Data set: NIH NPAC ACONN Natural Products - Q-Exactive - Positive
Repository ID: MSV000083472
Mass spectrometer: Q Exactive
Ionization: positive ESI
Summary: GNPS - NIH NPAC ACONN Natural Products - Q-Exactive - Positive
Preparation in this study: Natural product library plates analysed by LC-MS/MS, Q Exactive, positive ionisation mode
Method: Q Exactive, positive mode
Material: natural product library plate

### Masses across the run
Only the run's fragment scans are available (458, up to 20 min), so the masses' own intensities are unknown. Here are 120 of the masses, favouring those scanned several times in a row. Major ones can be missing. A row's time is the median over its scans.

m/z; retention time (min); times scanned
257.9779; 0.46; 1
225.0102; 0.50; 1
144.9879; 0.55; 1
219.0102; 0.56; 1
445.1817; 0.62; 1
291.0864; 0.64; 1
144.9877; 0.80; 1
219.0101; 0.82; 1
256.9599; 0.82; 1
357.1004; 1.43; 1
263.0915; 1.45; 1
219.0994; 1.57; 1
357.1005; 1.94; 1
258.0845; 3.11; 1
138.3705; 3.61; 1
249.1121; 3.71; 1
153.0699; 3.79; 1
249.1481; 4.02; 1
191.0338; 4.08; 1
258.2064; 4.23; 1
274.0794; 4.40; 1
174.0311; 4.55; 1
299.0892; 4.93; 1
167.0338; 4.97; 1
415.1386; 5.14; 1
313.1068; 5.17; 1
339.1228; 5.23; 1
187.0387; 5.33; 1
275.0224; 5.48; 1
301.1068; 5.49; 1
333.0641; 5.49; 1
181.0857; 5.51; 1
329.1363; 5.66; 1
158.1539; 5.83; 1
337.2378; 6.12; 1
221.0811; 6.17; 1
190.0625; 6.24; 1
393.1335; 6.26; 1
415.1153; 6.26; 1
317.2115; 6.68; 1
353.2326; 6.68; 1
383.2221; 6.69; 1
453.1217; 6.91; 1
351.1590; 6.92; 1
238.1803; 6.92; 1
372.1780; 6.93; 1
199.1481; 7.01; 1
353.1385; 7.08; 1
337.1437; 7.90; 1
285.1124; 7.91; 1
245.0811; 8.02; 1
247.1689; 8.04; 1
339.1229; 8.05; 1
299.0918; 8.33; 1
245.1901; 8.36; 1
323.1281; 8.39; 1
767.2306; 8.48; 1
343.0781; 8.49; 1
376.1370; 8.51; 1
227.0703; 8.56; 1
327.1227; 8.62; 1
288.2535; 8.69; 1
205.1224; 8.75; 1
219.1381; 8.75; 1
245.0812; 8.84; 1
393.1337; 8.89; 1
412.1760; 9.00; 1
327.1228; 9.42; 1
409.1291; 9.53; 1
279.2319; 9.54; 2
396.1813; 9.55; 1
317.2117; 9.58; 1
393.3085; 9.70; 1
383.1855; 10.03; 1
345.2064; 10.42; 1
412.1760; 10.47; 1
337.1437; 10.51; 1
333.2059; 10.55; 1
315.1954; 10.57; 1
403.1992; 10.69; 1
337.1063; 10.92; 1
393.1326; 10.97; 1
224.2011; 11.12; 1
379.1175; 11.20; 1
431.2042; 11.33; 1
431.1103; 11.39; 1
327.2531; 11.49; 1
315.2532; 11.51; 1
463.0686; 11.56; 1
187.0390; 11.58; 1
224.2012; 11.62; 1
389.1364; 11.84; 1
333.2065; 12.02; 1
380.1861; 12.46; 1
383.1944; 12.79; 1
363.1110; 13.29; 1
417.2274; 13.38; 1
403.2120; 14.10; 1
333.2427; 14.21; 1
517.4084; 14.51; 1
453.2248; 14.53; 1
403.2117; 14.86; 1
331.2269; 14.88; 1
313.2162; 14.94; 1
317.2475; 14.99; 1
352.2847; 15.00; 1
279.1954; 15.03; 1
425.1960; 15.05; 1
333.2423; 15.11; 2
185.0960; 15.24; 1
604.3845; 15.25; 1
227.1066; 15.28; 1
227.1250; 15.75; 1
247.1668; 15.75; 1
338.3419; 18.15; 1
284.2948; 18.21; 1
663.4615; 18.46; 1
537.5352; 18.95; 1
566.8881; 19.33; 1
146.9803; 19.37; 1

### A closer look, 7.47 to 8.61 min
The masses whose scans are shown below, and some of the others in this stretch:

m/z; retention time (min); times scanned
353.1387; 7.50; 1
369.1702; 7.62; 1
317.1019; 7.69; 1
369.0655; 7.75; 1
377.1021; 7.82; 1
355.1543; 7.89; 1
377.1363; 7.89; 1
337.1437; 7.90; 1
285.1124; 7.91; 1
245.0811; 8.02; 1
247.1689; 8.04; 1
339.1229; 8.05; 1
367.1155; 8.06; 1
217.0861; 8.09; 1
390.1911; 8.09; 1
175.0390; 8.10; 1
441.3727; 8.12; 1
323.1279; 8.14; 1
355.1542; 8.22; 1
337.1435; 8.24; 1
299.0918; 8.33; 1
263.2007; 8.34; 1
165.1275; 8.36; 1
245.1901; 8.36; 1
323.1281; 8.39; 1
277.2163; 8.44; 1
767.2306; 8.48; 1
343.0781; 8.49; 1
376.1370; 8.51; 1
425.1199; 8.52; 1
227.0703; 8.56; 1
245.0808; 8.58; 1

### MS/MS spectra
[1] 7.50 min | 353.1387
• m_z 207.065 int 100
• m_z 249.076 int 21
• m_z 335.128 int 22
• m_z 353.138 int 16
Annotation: Composition C21H21O5+; not identified further. (p = 1.00).
Annotated peaks:
  m/z 207.065 C11H11O4+
  m/z 249.076 C13H13O5+
  m/z 335.128 C21H19O4+
  m/z 353.138 C21H21O5+ (precursor)

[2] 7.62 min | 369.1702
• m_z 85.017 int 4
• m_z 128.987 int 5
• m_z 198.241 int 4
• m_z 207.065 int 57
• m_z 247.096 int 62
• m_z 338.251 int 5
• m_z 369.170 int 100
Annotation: [M+H]+ of C22H24O5; a weak lead is COc1cc(OC)c2c(c1C=CC(C)(C)O)OC(c1ccccc1)CC2=O or something close to it. (p = 0.56).
Annotated peaks:
  m/z 207.065 C11H11O4+
  m/z 247.096 C14H15O4+
  m/z 369.170 C22H25O5+ (precursor)
Possible structures for C22H24O5 [M+H]+ (probability):
  COc1cc(OC)c2c(c1C=CC(C)(C)O)OC(c1ccccc1)CC2=O 0.45
  something else 0.55

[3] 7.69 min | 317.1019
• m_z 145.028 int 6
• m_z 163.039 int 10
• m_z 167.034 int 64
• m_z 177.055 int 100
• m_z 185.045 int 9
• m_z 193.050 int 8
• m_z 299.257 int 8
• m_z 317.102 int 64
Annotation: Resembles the [M+H]+ spectrum of 2',3-Dihydroxy-4,4',6'-Trimethoxychalcone (COc1cc(O)c(C(=O)C=Cc2ccc(OC)c(O)c2)c(OC)c1, m/z 331.1176); the precursor differs by -CH2. That gives C17H16O6 ([M+H]+). Most simply one CH2 fewer (demethylated form or lower homolog), position undetermined. The formula is firmer than the structure.
Annotated peaks:
  m/z 145.028 C9H5O2+
  m/z 163.039 C9H7O3+
  m/z 167.034 C8H7O4+
  m/z 177.055 C10H9O3+
  m/z 317.102 C17H17O6+ (precursor)

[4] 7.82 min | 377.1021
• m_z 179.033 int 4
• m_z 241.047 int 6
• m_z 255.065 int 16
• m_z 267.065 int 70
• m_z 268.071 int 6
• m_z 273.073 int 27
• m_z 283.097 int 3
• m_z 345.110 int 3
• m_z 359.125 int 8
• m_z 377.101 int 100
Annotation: C22H17O6+; most likely C22H16O6 as [M+H]+. No structure assigned. (p = 0.71).
Annotated peaks:
  m/z 179.033 C9H7O4+
  m/z 255.065 C15H11O4+
  m/z 267.065 C16H11O4+
  m/z 377.101 C22H17O6+ (precursor)
Possible structures for C22H16O6 [M+H]+ (probability):
  O=c1cc(-c2ccccc2)oc2c(Cc3cccc(O)c3O)c(O)cc(O)c12 0.18
  O=c1cc(-c2ccccc2)oc2c(Cc3cc(O)ccc3O)c(O)cc(O)c12 0.10
  something else 0.72

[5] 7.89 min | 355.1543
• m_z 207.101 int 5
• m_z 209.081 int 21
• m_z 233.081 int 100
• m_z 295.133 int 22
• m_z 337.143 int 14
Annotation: Composition C21H23O5+; not identified further. (p = 0.99).
Annotated peaks:
  m/z 207.101 C12H15O3+
  m/z 209.081 C11H13O4+
  m/z 233.081 C13H13O4+
  m/z 295.133 C19H19O3+
  m/z 337.143 C21H21O4+

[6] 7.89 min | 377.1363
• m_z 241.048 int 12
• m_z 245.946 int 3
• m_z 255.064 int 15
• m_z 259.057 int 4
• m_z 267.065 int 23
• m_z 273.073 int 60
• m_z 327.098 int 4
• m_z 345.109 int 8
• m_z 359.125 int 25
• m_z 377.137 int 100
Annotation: Ion formula probably C21H22NaO5+. (p = 0.89).
Annotated peaks:
  m/z 241.048 C12H10NaO4+
  m/z 255.064 C13H12NaO4+
  m/z 259.057 C12H12NaO5+
  m/z 267.065 C16H11O4+
  m/z 273.073 C13H14NaO5+
  m/z 345.109 C20H18NaO4+
  m/z 359.125 C21H20NaO4+
  m/z 377.137 C21H22NaO5+ (precursor)
Possible structures for C21H22O5 [M+Na]+ (probability):
  COc1cc(OC)c2c(c1C=CC(C)O)OC(c1ccccc1)CC2=O 0.06
  Tephrocandidin A, COc1cc(O)c(C=CC(C)(C)O)c2c1C(=O)CC(c1ccccc1)O2 0.03
  COc1cc(O)c2c(c1C=CC(C)(C)O)OC(c1ccccc1)CC2=O 0.03
  something else 0.88

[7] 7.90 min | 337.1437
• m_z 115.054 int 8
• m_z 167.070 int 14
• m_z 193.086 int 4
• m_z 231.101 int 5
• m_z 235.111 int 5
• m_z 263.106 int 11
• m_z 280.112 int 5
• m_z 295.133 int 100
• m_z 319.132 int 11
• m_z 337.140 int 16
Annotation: Composition C21H21O4+; not identified further. (p = 0.97).
Annotated peaks:
  m/z 115.054 C9H7+
  m/z 167.070 C9H11O3+
  m/z 193.086 C11H13O3+
  m/z 231.101 C14H15O3+
  m/z 235.111 C17H15O+
  m/z 263.106 C18H15O2+
  m/z 295.133 C19H19O3+
  m/z 319.132 C21H19O3+
  m/z 337.140 C21H21O4+ (precursor)

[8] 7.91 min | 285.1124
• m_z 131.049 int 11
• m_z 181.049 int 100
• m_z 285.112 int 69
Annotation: C17H17O4+; most likely C17H16O4 as [M+H]+. No structure assigned. (p = 0.98). Class: Flavonoids.
Annotated peaks:
  m/z 131.049 C9H7O+
  m/z 181.049 C9H9O4+
  m/z 285.112 C17H17O4+ (precursor)

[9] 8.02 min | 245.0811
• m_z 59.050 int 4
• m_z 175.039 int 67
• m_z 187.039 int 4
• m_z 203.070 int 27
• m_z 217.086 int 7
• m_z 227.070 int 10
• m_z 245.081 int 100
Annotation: C14H13O4+; most likely C14H12O4 as [M+H]+. No structure assigned. (p = 0.71). Class: Coumarins and derivatives.
Annotated peaks:
  m/z 59.050 C3H7O+
  m/z 175.039 C10H7O3+
  m/z 187.039 C11H7O3+
  m/z 203.070 C12H11O3+
  m/z 217.086 C13H13O3+
  m/z 227.070 C14H11O3+
  m/z 245.081 C14H13O4+ (precursor)

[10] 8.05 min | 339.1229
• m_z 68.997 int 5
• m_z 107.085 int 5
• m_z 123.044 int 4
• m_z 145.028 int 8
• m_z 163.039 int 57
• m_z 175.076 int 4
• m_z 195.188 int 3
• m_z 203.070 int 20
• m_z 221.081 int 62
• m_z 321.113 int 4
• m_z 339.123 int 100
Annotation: Composition C20H19O5+; not identified further. (p = 0.99).
Annotated peaks:
  m/z 68.997 C3HO2+
  m/z 107.085 C8H11+
  m/z 123.044 C7H7O2+
  m/z 145.028 C9H5O2+
  m/z 163.039 C9H7O3+
  m/z 175.076 C11H11O2+
  m/z 203.070 C12H11O3+
  m/z 221.081 C12H13O4+
  m/z 339.123 C20H19O5+ (precursor)

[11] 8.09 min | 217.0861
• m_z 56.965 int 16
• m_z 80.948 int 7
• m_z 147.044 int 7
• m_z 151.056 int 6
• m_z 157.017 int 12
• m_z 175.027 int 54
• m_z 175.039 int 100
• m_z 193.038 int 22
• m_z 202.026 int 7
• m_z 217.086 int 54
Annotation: Ion formula probably C13H13O3+.

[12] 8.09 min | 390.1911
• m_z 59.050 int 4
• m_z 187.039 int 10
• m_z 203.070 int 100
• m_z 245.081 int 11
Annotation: Composition C21H28NO6+; not identified further. (p = 1.00). Class: Coumarins and derivatives.
Annotated peaks:
  m/z 59.050 C3H7O+
  m/z 187.039 C11H7O3+
  m/z 203.070 C12H11O3+
  m/z 245.081 C14H13O4+

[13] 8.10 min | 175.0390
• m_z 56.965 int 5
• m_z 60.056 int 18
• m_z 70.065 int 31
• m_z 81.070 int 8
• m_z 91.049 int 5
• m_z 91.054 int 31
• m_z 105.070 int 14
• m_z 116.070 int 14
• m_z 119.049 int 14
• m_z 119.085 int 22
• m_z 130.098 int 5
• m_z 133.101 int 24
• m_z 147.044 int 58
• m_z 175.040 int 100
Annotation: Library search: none. Formula: undetermined. Neutral losses: CO to 147.044. Fragments with one fitting formula: 70.065 C4H8N+.

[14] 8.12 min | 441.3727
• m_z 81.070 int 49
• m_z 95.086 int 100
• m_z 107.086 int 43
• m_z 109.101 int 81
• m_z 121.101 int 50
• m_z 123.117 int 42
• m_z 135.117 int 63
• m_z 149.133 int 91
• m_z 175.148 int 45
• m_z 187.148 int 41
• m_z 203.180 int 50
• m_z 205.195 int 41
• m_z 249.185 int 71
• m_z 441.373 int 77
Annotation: Composition C30H49O2+; not identified further. (p = 1.00). Class: Prenol lipids.
Annotated peaks:
  m/z 81.070 C6H9+
  m/z 95.086 C7H11+
  m/z 107.086 C8H11+
  m/z 109.101 C8H13+
  m/z 121.101 C9H13+
  m/z 123.117 C9H15+
  m/z 135.117 C10H15+
  m/z 149.133 C11H17+
  m/z 175.148 C13H19+
  m/z 187.148 C14H19+
  m/z 203.180 C15H23+
  m/z 205.195 C15H25+
  m/z 249.185 C16H25O2+
  m/z 441.373 C30H49O2+ (precursor)

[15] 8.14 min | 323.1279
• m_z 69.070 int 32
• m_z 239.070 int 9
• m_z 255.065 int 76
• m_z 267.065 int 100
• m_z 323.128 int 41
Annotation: Level 2: neobavaisoflavone | C20H18O4 | [M+H]+ | CC(C)=CCc1cc(-c2coc3cc(O)ccc3c2=O)ccc1O. Compound class: Phenylpropanoids and polyketides > Isoflavonoids.
Annotated peaks:
  m/z 69.070 C5H9+ from *CC=C(C)C
  m/z 239.070 C15H11O3+
  m/z 255.065 C15H11O4+ from *c1cc(-c2coc3cc(O)ccc3c2=O)ccc1O
  m/z 267.065 C16H11O4+ from *Cc1cc(-c2coc3cc(O)ccc3c2=O)ccc1O
  m/z 323.128 C20H19O4+ (precursor)

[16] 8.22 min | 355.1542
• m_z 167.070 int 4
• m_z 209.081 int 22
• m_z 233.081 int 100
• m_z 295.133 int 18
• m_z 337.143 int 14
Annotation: Composition C21H23O5+; not identified further. (p = 0.99).
Annotated peaks:
  m/z 167.070 C9H11O3+
  m/z 209.081 C11H13O4+
  m/z 233.081 C13H13O4+
  m/z 295.133 C19H19O3+
  m/z 337.143 C21H21O4+

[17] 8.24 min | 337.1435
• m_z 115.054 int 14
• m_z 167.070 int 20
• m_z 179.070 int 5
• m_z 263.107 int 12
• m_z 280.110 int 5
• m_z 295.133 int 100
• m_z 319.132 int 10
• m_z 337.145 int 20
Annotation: Composition C21H21O4+; not identified further. (p = 0.97).
Annotated peaks:
  m/z 115.054 C9H7+
  m/z 167.070 C9H11O3+
  m/z 179.070 C10H11O3+
  m/z 263.107 C18H15O2+
  m/z 295.133 C19H19O3+
  m/z 319.132 C21H19O3+
  m/z 337.145 C21H21O4+ (precursor)

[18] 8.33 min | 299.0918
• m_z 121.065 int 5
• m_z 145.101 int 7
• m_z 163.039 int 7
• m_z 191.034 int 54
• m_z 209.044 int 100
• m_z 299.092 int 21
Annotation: Ion formula probably C17H15O5+. (p = 0.76).
Annotated peaks:
  m/z 121.065 C8H9O+
  m/z 163.039 C9H7O3+
  m/z 191.034 C10H7O4+
  m/z 209.044 C10H9O5+
  m/z 299.092 C17H15O5+ (precursor)

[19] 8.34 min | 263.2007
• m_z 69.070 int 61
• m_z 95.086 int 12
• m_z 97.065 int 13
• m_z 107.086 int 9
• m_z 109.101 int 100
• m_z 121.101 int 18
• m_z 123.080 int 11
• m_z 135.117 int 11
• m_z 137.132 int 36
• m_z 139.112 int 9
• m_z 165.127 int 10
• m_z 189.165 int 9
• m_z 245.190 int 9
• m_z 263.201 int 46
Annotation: Composition C17H27O2+; not identified further. (p = 0.99).
Annotated peaks:
  m/z 69.070 C5H9+
  m/z 95.086 C7H11+
  m/z 97.065 C6H9O+
  m/z 107.086 C8H11+
  m/z 109.101 C8H13+
  m/z 121.101 C9H13+
  m/z 123.080 C8H11O+
  m/z 135.117 C10H15+
  m/z 137.132 C10H17+
  m/z 139.112 C9H15O+
  m/z 165.127 C11H17O+
  m/z 189.165 C14H21+
  m/z 245.190 C17H25O+
  m/z 263.201 C17H27O2+ (precursor)

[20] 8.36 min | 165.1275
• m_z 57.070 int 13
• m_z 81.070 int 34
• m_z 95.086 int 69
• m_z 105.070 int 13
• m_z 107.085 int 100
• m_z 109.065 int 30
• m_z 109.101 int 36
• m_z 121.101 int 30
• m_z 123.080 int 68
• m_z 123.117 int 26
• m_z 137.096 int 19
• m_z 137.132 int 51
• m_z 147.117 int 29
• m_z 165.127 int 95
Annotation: Composition C11H17O+; not identified further. (p = 1.00).
Annotated peaks:
  m/z 57.070 C4H9+
  m/z 81.070 C6H9+
  m/z 95.086 C7H11+
  m/z 105.070 C8H9+
  m/z 107.085 C8H11+
  m/z 109.065 C7H9O+
  m/z 109.101 C8H13+
  m/z 121.101 C9H13+
  m/z 123.080 C8H11O+
  m/z 123.117 C9H15+
  m/z 137.096 C9H13O+
  m/z 137.132 C10H17+
  m/z 147.117 C11H15+
  m/z 165.127 C11H17O+ (precursor)

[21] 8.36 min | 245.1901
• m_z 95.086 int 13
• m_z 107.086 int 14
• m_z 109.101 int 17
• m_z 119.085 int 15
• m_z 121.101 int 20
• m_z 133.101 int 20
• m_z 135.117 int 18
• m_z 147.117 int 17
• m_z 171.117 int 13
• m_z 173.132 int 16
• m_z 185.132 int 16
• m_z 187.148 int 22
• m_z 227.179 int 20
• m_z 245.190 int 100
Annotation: Composition C17H25O+; not identified further. (p = 0.99).
Annotated peaks:
  m/z 95.086 C7H11+
  m/z 107.086 C8H11+
  m/z 109.101 C8H13+
  m/z 119.085 C9H11+
  m/z 121.101 C9H13+
  m/z 133.101 C10H13+
  m/z 135.117 C10H15+
  m/z 147.117 C11H15+
  m/z 171.117 C13H15+
  m/z 173.132 C13H17+
  m/z 185.132 C14H17+
  m/z 187.148 C14H19+
  m/z 227.179 C17H23+
  m/z 245.190 C17H25O+ (precursor)
Possible structures for C17H26O2 [M+H-H2O]+ (probability):
  CC1C(=O)CCC2(C)C3=CCCC(O)C3(C)CCC12 0.10
  something else 0.90

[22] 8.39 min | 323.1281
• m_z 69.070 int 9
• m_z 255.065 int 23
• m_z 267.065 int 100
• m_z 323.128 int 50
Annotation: [M+H]+ of C20H18O4; a weak lead is neobavaisoflavone, CC(C)=CCc1cc(-c2coc3cc(O)ccc3c2=O)ccc1O or something close to it. (p = 0.59). Class: Isoflavonoids.
Annotated peaks:
  m/z 69.070 C5H9+
  m/z 255.065 C15H11O4+
  m/z 267.065 C16H11O4+
  m/z 323.128 C20H19O4+ (precursor)
Possible structures for C20H18O4 [M+H]+ (probability):
  neobavaisoflavone, CC(C)=CCc1cc(-c2coc3cc(O)ccc3c2=O)ccc1O 0.37
  something else 0.63

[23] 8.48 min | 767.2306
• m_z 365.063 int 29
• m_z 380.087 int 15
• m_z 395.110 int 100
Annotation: Composition C40H40NaO14+; not identified further. (p = 0.99).
Annotated peaks:
  m/z 365.063 C18H14NaO7+
  m/z 380.087 C19H17NaO7+•
  m/z 395.110 C20H20NaO7+

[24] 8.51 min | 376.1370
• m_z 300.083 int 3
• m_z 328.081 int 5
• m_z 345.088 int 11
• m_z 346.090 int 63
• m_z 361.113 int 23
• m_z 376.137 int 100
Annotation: Ion formula probably C22H19N2O4+. The selected precursor is its M+1 isotope peak.

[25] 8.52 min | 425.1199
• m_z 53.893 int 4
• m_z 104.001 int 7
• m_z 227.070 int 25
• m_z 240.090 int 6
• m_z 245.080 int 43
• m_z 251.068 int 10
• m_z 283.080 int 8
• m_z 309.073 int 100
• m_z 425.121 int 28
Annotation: C21H22NaO8+; most likely C21H22O8 as [M+Na]+. No structure assigned. (p = 0.99). Class: Coumarins and derivatives.
Annotated peaks:
  m/z 227.070 C14H11O3+
  m/z 245.080 C14H13O4+
  m/z 251.068 C14H12NaO3+
  m/z 283.080 C11H16NaO7+
  m/z 309.073 C16H14NaO5+
  m/z 425.121 C21H22NaO8+ (precursor)

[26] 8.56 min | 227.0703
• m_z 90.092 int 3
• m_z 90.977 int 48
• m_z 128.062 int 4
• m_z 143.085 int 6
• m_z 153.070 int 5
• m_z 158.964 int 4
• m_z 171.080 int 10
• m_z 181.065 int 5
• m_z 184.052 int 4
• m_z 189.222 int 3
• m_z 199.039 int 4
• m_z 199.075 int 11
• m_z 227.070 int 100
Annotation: Composition C14H11O3+; not identified further.

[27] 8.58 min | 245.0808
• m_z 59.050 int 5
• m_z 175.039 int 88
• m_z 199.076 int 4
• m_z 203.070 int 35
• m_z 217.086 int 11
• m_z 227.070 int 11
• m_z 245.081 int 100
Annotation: Composition C14H13O4+; not identified further. (p = 1.00). Class: Coumarins and derivatives.
Annotated peaks:
  m/z 59.050 C3H7O+
  m/z 175.039 C10H7O3+
  m/z 199.076 C13H11O2+
  m/z 203.070 C12H11O3+
  m/z 217.086 C13H13O3+
  m/z 227.070 C14H11O3+
  m/z 245.081 C14H13O4+ (precursor)

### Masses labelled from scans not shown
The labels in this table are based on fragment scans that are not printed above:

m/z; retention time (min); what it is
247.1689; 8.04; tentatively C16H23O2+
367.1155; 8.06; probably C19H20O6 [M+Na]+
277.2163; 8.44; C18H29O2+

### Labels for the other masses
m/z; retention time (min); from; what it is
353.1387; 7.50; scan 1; C21H21O5+
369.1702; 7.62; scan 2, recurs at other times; tentatively COc1cc(OC)c2c(c1C=CC(C)(C)O)OC(c1ccccc1)CC2=O or an isomer, C22H24O5 [M+H]+ (perhaps background, or a peak's tail)
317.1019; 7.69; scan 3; probably C17H16O6 [M+H]+
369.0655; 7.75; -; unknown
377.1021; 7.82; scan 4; probably C22H16O6 [M+H]+
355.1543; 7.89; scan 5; C21H23O5+
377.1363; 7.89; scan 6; tentatively C21H22NaO5+
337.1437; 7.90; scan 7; C21H21O4+
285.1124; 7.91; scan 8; probably C17H16O4 [M+H]+
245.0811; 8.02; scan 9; probably C14H12O4 [M+H]+
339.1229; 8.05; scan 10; C20H19O5+
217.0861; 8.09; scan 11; tentatively C13H13O3+
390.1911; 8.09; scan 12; C21H28NO6+
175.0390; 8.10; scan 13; unknown
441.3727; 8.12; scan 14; C30H49O2+
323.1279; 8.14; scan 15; putatively neobavaisoflavone, C20H18O4 [M+H]+
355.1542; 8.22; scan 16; C21H23O5+
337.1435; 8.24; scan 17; C21H21O4+
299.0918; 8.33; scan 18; tentatively C17H15O5+
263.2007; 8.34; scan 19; C17H27O2+
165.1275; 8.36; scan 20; C11H17O+
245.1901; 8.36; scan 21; C17H25O+
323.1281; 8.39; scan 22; tentatively neobavaisoflavone or an isomer, C20H18O4 [M+H]+
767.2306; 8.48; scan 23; C40H40NaO14+
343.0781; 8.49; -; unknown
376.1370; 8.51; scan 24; perhaps an isotope peak of C22H19N2O4+
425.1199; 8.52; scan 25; probably C21H22O8 [M+Na]+
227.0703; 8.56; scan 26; probably C14H11O3+
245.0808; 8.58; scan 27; C14H13O4+